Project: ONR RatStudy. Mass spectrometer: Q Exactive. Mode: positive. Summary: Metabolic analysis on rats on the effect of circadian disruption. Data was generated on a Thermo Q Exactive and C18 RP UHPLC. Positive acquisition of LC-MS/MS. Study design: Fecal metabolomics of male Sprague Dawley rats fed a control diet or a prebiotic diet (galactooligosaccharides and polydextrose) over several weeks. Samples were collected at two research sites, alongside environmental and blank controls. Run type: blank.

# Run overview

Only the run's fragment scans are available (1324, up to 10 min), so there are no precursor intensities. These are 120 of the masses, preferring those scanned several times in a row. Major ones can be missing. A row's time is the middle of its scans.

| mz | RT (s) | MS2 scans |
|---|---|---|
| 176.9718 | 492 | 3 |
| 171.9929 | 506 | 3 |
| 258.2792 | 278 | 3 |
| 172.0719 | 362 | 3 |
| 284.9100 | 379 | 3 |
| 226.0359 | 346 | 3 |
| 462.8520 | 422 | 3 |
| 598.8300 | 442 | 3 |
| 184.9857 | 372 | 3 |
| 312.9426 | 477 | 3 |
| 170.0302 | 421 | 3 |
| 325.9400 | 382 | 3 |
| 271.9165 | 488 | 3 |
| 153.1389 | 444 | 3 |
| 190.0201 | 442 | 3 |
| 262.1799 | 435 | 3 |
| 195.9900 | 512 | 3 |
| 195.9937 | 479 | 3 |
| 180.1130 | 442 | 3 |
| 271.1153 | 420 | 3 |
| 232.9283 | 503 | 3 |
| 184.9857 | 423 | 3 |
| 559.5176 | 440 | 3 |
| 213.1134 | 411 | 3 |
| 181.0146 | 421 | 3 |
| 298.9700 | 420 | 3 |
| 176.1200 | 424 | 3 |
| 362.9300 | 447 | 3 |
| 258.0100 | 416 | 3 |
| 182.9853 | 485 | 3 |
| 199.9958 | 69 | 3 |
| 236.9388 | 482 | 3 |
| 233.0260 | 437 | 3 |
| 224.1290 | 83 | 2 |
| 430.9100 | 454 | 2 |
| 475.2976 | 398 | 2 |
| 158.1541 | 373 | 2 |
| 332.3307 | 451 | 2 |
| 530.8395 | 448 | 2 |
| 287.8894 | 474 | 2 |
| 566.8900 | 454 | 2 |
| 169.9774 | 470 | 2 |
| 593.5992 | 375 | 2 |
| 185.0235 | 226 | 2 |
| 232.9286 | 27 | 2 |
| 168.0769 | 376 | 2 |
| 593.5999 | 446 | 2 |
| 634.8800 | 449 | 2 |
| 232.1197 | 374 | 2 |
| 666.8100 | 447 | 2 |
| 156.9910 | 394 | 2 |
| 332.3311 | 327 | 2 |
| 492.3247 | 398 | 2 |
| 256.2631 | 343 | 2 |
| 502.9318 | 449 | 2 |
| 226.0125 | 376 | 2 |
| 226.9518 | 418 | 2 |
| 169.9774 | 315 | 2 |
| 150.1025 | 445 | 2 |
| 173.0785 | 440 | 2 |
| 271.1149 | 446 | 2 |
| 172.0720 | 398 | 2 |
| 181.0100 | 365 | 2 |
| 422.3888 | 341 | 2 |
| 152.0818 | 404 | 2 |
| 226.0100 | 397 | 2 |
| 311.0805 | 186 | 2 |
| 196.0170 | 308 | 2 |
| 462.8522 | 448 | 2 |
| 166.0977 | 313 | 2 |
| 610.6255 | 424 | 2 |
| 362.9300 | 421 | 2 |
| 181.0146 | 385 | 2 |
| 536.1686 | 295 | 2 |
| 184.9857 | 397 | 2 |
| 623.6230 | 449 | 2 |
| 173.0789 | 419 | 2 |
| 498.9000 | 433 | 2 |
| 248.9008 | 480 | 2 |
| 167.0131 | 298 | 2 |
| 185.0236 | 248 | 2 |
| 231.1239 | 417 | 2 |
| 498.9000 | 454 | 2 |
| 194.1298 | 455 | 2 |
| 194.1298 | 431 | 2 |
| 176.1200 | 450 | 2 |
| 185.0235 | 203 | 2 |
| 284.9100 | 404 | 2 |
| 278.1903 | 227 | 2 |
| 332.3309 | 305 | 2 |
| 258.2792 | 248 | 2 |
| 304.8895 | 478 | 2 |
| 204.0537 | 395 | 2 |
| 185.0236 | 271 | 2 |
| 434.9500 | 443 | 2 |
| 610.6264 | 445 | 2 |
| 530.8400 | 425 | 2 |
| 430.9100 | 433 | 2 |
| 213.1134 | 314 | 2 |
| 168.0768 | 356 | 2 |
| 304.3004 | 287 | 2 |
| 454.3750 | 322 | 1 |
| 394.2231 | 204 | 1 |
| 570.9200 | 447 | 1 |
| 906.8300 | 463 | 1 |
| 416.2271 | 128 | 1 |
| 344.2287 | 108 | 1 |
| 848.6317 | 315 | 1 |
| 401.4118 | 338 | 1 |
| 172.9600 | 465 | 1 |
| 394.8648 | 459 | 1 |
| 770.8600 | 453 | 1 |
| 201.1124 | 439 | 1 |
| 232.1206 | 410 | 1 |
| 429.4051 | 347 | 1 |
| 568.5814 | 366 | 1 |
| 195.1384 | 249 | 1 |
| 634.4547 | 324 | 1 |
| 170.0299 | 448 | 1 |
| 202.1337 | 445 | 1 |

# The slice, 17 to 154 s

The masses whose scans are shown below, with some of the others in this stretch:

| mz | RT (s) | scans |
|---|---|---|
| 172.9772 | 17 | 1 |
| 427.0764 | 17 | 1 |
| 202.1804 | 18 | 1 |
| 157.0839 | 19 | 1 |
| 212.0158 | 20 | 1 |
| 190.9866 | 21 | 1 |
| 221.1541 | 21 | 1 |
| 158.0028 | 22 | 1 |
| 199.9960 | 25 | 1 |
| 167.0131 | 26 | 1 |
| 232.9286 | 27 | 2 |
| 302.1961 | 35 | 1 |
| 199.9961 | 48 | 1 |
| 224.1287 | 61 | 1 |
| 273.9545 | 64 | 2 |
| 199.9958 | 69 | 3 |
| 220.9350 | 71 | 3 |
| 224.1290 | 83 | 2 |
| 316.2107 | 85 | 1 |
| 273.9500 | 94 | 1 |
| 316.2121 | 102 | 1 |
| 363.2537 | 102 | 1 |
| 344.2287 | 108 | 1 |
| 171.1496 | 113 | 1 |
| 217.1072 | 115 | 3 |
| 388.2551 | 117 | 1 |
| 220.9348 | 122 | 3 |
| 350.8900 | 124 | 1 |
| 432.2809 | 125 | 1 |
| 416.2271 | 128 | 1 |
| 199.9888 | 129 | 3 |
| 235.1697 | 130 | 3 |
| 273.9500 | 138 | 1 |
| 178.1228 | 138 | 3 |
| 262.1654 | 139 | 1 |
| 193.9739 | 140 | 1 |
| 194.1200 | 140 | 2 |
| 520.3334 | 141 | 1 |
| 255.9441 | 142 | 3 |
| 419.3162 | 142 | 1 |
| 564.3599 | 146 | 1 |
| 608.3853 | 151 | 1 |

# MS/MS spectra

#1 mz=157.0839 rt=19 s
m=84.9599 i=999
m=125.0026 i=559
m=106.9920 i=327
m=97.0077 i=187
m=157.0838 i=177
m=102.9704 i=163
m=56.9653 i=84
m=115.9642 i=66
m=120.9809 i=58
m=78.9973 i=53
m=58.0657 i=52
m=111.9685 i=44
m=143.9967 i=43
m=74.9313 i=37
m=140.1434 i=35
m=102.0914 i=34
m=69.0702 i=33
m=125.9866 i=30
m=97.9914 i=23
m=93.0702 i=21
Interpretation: Tentative composition C6H14NaO3+. The call may need more than this one scan. Some main peaks are unassigned, so the spectrum may be mixed.

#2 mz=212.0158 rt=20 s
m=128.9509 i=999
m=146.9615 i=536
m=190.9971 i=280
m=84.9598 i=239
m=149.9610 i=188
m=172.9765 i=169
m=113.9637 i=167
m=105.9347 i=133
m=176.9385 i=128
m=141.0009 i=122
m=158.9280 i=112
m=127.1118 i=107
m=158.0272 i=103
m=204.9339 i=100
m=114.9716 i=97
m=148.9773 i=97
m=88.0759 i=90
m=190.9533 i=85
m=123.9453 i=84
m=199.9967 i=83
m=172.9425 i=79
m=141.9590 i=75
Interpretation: Reads as inorganic or metal-containing ion. (p = 0.80)

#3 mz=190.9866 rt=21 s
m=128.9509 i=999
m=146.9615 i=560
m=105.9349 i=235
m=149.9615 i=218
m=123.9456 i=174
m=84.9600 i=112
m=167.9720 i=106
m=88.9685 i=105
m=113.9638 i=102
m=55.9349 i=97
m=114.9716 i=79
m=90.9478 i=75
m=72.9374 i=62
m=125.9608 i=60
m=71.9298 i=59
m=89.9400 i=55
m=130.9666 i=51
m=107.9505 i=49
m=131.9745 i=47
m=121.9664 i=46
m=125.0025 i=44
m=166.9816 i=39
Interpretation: Reads as inorganic or metal-containing ion. (p = 0.80)

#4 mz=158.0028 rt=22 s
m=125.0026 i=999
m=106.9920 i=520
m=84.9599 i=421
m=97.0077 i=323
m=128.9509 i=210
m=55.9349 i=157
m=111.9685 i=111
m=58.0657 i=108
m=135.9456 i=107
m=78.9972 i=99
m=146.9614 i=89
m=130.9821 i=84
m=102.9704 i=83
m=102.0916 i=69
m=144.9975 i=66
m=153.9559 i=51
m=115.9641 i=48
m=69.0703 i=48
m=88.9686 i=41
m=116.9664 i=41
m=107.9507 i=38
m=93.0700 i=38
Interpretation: Not annotated.

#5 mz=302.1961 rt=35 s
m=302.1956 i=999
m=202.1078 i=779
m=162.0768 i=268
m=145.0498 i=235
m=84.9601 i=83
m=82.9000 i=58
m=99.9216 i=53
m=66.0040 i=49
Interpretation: Likely CC1(C)CC(O)CC(C)(C)N1CCOC(=O)CCC(=O)O (C15H27NO5, [M+H]+). (p = 0.71).
Assigned peaks:
  145.0498: C6H9O4+ (piece *CCOC(=O)CCC(=O)O)
  162.0768: C6H12NO4+
  202.1078: C9H16NO4+
  302.1956: C15H28NO5+ (precursor)
Structure candidates for C15H27NO5 [M+H]+, most likely first:
  CC1(C)CC(O)CC(C)(C)N1CCOC(=O)CCC(=O)O 0.71
  something else 0.29

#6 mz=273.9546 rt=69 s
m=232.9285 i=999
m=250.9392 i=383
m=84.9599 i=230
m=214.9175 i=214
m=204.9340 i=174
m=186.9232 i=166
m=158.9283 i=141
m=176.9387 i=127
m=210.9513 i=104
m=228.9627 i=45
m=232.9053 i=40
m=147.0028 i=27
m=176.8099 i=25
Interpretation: Reads as inorganic or metal-containing ion. (p = 0.80)

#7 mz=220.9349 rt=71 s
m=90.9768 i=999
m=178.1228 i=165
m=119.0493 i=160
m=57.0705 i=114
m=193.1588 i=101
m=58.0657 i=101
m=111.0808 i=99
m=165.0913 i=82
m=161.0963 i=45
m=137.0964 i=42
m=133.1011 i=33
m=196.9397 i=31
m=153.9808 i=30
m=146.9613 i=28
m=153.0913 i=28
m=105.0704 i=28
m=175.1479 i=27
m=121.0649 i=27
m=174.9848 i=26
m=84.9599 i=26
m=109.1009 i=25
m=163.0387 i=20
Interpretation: Unknown.

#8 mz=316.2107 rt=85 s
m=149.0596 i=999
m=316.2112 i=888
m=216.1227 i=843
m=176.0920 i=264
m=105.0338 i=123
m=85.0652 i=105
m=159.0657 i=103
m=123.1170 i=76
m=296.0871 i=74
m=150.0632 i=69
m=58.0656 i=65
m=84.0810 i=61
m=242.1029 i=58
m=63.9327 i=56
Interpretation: [M+H]+ of C16H29NO5; a weak lead is COC(=O)CCC(=O)OCCN1C(C)(C)CC(O)CC1(C)C or something close to it. (p = 0.52).
Assigned peaks:
  58.0656: C3H8N+
  84.0810: C5H10N+
  85.0652: C5H9O+
  105.0338: C7H5O+
  123.1170: C9H15+
  149.0596: C9H9O2+
  159.0657: C7H11O4+
  176.0920: C7H14NO4+
  216.1227: C10H18NO4+
  316.2112: C16H30NO5+ (precursor)
Structure candidates for C16H29NO5 [M+H]+, most likely first:
  COC(=O)CCC(=O)OCCN1C(C)(C)CC(O)CC1(C)C 0.41
  C=C(CC(=O)OC)OOCCN1C(C)(C)CC(O)CC1(C)C 0.07
  COC(=O)CCC(=O)OCCN1C(C)(C)CCC(O)C1(C)C 0.05
  something else 0.47

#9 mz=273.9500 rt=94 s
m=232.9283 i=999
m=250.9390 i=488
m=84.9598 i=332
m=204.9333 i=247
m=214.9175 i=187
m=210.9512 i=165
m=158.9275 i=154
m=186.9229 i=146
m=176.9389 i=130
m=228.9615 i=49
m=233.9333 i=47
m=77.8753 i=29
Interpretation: Reads as inorganic or metal-containing ion. (p = 0.80)

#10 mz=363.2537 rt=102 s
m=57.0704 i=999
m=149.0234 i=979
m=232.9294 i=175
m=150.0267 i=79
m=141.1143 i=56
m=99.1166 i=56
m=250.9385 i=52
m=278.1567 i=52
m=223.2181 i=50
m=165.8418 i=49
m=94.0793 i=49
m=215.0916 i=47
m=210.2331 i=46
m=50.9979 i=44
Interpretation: Tentative composition C22H35O4+. This scan alone may not settle the call. (p = 0.70).
Assigned peaks:
  57.0704: C4H9+
  99.1166: C7H15+
  149.0234: C8H5O3+
Structure candidates for C22H34O4 [M+H]+, most likely first:
  Diisoheptyl phthalate, CC(C)CCCCOC(=O)c1ccccc1C(=O)OCCCCC(C)C 0.15
  Diheptyl phthalate, CCCCCCCOC(=O)c1ccccc1C(=O)OCCCCCCC 0.11
  something else 0.74

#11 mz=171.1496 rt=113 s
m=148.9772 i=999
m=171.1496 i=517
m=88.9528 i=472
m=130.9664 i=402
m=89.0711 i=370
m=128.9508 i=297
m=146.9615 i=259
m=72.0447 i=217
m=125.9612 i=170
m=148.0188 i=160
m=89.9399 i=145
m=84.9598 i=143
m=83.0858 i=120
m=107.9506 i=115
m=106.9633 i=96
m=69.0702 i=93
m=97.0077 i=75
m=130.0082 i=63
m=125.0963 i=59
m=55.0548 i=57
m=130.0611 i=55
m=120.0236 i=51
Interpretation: Tentative composition C9H19N2O+. This scan alone may not settle the call. Some main peaks are unassigned, so the spectrum may be mixed.

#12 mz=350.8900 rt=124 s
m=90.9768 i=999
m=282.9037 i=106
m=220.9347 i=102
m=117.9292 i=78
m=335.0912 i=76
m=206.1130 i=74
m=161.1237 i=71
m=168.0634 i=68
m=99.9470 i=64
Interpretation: Reads as inorganic or metal-containing ion. (p = 0.80)

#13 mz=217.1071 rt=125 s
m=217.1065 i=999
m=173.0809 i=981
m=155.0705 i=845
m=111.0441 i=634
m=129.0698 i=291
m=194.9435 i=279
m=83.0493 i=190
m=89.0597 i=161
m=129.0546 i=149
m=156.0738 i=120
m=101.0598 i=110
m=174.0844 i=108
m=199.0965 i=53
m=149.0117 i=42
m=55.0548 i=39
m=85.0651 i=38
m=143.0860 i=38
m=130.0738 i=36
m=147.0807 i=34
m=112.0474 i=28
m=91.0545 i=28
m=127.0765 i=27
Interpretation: [M+H]+ of C10H16O5; a weak lead is Lactone G (AA-DEG), O=C1CCCCC(=O)OCCOCCO1 or something close to it. (p = 0.61).
Assigned peaks:
  83.0493: C5H7O+
  89.0597: C4H9O2+
  101.0598: C5H9O2+
  111.0441: C6H7O2+
  129.0546: C6H9O3+ loss of C4H8O2
  155.0705: C8H11O3+ loss of C2H6O2
  173.0809: C8H13O4+ loss of C2H4O
  199.0965: C10H15O4+ loss of H2O
  217.1065: C10H17O5+ (precursor)
Structure candidates for C10H16O5 [M+H]+, most likely first:
  Lactone G (AA-DEG), O=C1CCCCC(=O)OCCOCCO1 0.49
  something else 0.51

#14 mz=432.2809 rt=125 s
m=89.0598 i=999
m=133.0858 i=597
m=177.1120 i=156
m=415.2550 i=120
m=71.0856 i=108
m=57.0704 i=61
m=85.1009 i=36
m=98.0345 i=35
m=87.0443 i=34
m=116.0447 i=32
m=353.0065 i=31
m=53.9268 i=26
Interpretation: Likely Nonaethylene glycol, OCCOCCOCCOCCOCCOCCOCCOCCOCCO (C18H38O10, [M+NH4]+). (p = 0.86).
Assigned peaks:
  57.0704: C4H9+
  71.0856: C5H11+
  89.0598: C4H9O2+ (piece *CCOCCO)
  133.0858: C6H13O3+ (piece *CCOCCOCCO)
  177.1120: C8H17O4+ (piece *CCOCCOCCOCCO)
  415.2550: C18H39O10+ loss of NH3
Structure candidates for C18H38O10 [M+NH4]+, most likely first:
  Nonaethylene glycol, OCCOCCOCCOCCOCCOCCOCCOCCOCCO 0.86
  something else 0.14

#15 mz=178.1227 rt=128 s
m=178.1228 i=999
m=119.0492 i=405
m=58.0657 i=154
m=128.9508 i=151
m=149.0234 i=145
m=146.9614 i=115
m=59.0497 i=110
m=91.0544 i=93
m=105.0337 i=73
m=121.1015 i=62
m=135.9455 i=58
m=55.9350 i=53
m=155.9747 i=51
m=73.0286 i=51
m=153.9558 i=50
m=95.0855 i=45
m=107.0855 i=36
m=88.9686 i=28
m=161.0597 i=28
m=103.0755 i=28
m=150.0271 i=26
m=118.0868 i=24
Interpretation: [M]+ of C11H16NO; best candidate, uncertain: trimethyl(phenacyl)azanium, C[N+](C)(C)CC(=O)c1ccccc1. (p = 0.61).
Assigned peaks:
  58.0657: C3H8N+
  59.0497: C3H7O+
  91.0544: C7H7+ loss of C4H9NO
  95.0855: C7H11+ loss of C4H5NO
  105.0337: C7H5O+ loss of C4H11N
  107.0855: C8H11+ loss of C3H5NO
  119.0492: C8H7O+ loss of C3H9N
  121.1015: C9H13+ loss of C2H3NO
  178.1228: C11H16NO+ (precursor)
Structure candidates for C11H16NO [M]+, most likely first:
  trimethyl(phenacyl)azanium, C[N+](C)(C)CC(=O)c1ccccc1 0.61
  something else 0.39

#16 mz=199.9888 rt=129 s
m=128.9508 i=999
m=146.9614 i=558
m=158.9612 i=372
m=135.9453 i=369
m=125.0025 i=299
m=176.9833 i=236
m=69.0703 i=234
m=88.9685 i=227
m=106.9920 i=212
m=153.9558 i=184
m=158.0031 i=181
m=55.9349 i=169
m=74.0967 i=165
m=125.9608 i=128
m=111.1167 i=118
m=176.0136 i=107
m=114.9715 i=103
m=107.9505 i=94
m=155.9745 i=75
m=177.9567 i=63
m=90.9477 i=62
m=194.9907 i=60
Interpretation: Reads as inorganic or metal-containing ion. (p = 0.80)

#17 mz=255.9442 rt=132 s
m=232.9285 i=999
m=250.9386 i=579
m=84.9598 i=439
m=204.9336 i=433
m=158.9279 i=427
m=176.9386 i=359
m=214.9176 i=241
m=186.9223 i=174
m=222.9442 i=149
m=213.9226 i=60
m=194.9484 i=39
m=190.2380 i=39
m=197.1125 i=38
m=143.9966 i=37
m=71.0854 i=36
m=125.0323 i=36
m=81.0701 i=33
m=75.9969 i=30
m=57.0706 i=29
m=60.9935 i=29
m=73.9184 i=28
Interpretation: Reads as inorganic or metal-containing ion. (p = 0.80)

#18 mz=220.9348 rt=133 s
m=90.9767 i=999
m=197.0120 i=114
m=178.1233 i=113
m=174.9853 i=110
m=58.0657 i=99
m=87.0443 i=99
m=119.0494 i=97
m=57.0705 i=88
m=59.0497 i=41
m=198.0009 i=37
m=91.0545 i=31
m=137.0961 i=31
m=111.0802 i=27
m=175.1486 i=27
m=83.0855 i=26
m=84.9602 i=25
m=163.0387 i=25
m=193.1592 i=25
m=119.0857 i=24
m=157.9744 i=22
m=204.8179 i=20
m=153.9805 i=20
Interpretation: Reads as inorganic or metal-containing ion. This scan alone may not settle the call. (p = 0.78)

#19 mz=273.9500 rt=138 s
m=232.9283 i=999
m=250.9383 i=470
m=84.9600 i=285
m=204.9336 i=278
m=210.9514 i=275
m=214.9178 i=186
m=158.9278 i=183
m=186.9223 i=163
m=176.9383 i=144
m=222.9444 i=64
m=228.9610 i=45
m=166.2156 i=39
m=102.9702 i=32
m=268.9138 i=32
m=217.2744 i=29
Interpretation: Reads as inorganic or metal-containing ion. (p = 0.80)

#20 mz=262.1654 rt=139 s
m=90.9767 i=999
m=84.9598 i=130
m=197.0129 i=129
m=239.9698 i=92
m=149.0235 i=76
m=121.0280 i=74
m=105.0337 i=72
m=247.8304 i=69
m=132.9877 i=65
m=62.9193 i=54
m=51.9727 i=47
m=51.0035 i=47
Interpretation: Composition C12H24NO5+; not identified further. This scan alone may not settle the call. Some main peaks are unassigned, so the spectrum may be mixed.

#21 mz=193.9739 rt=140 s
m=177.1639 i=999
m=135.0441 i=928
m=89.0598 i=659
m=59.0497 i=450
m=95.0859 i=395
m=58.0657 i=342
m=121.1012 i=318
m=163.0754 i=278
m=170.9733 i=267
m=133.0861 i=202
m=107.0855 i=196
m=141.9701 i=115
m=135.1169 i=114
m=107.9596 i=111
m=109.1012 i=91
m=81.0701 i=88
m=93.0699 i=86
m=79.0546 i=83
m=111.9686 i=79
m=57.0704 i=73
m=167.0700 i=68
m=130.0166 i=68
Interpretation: Unassigned.

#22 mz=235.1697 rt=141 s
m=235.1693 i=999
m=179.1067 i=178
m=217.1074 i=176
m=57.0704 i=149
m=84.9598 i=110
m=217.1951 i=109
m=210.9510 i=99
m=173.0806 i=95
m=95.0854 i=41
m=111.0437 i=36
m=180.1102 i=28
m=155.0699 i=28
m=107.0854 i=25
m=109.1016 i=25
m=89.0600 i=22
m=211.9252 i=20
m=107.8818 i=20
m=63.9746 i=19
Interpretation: [M+H]+ of C15H22O2; best candidate, uncertain: 3,5-Ditert-butyl-4-hydroxybenzaldehyde, CC(C)(C)c1cc(C=O)cc(C(C)(C)C)c1O.

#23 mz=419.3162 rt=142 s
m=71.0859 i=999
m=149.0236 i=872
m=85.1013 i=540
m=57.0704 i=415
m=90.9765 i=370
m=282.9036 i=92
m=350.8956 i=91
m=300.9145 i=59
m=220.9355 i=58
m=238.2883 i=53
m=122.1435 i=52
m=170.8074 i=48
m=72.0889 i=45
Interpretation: Ion C26H43O4+, likely [M+H]+ of C26H42O4; structure open. (p = 0.95).
Assigned peaks:
  57.0704: C4H9+
  71.0859: C5H11+
  85.1013: C6H13+
  149.0236: C8H5O3+

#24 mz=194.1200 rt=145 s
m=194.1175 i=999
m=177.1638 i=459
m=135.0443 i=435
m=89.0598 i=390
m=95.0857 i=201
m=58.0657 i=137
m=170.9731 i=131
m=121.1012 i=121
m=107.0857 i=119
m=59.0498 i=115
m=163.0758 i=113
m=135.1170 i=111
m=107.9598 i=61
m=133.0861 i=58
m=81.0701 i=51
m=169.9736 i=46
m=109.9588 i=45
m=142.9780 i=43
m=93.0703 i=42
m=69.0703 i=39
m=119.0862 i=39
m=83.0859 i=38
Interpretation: Ion C11H16NO2+, likely [M+H]+ of C11H15NO2; structure open. (p = 0.83).
Assigned peaks:
  58.0657: C3H8N+
  59.0498: C3H7O+
  69.0703: C5H9+
  81.0701: C6H9+
  83.0859: C6H11+
  93.0703: C7H9+
  95.0857: C7H11+ loss of C4H5NO2
  107.0857: C8H11+ loss of C3H5NO2
  119.0862: C9H11+ loss of C2H5NO2
  121.1012: C9H13+ loss of C2H3NO2
  135.0443: C8H7O2+ loss of C3H9N
  135.1170: C10H15+ loss of CHNO2
  163.0758: C10H11O2+ loss of CH5N
  194.1175: C11H16NO2+ (precursor)

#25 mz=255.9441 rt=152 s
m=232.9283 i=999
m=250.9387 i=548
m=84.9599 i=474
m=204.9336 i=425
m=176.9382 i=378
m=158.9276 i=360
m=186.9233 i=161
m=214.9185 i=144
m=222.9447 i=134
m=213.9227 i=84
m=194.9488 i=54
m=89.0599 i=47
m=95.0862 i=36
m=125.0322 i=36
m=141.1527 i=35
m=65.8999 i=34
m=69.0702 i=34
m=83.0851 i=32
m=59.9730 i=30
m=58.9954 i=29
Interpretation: Reads as inorganic or metal-containing ion. (p = 0.80)

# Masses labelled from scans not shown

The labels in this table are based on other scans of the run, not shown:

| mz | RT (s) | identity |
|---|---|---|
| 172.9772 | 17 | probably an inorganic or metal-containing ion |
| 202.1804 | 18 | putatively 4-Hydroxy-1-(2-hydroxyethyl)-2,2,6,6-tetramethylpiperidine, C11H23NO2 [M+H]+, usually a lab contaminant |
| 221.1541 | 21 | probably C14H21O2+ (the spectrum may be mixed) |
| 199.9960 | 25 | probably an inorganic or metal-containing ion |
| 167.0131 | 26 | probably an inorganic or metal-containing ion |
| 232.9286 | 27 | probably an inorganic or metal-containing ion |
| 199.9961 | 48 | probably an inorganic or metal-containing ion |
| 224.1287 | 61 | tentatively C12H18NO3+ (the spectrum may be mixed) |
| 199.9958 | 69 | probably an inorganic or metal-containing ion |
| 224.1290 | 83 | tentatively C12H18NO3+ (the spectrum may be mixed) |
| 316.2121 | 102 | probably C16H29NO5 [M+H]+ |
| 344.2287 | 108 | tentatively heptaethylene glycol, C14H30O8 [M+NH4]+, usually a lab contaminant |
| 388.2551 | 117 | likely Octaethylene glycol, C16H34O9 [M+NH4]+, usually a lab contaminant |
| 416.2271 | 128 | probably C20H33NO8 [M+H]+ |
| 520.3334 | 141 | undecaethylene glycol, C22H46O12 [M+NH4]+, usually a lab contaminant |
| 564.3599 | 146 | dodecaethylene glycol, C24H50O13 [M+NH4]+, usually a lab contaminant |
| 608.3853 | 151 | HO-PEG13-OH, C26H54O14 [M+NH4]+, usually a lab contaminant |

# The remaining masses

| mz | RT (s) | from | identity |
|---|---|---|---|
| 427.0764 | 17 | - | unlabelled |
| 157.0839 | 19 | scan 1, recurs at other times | tentatively C6H14NaO3+ (the spectrum may be mixed) (perhaps background, or a peak's tail) |
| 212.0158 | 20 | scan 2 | probably an inorganic or metal-containing ion |
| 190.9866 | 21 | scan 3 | probably an inorganic or metal-containing ion |
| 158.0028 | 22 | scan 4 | unlabelled |
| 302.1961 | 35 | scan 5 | likely CC1(C)CC(O)CC(C)(C)N1CCOC(=O)CCC(=O)O, C15H27NO5 [M+H]+, usually a lab contaminant |
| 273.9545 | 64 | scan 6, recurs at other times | probably an inorganic or metal-containing ion (perhaps background, or a peak's tail) |
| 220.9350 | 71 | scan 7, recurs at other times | unlabelled (perhaps background, or a peak's tail) |
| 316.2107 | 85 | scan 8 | tentatively COC(=O)CCC(=O)OCCN1C(C)(C)CC(O)CC1(C)C or an isomer, C16H29NO5 [M+H]+, usually a lab contaminant |
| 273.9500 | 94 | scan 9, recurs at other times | probably an inorganic or metal-containing ion (perhaps background, or a peak's tail) |
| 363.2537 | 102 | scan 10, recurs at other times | tentatively C22H35O4+ (perhaps background, or a peak's tail) |
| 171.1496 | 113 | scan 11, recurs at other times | tentatively C9H19N2O+ (the spectrum may be mixed) (perhaps background, or a peak's tail) |
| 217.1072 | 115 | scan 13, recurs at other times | tentatively Lactone G (AA-DEG) or an isomer, C10H16O5 [M+H]+, usually a lab contaminant (perhaps background, or a peak's tail) |
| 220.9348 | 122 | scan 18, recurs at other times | probably an inorganic or metal-containing ion (perhaps background, or a peak's tail) |
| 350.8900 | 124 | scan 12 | probably an inorganic or metal-containing ion |
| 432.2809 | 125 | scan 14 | likely Nonaethylene glycol, C18H38O10 [M+NH4]+, usually a lab contaminant |
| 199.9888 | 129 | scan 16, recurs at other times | probably an inorganic or metal-containing ion (perhaps background, or a peak's tail) |
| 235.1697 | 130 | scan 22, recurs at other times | tentatively 3,5-Ditert-butyl-4-hydroxybenzaldehyde, C15H22O2 [M+H]+, usually a lab contaminant (perhaps background, or a peak's tail) |
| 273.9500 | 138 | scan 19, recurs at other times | probably an inorganic or metal-containing ion (perhaps background, or a peak's tail) |
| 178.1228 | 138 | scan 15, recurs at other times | tentatively trimethyl(phenacyl)azanium, C11H16NO [M]+ (perhaps background, or a peak's tail) |
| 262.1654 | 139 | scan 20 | probably C12H24NO5+ (the spectrum may be mixed) |
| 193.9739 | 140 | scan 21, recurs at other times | unlabelled (perhaps background, or a peak's tail) |
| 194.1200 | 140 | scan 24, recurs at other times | probably C11H15NO2 [M+H]+ (perhaps background, or a peak's tail) |
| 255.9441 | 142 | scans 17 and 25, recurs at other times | probably an inorganic or metal-containing ion (perhaps background, or a peak's tail) |
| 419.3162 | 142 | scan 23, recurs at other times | probably C26H42O4 [M+H]+ (perhaps background, or a peak's tail) |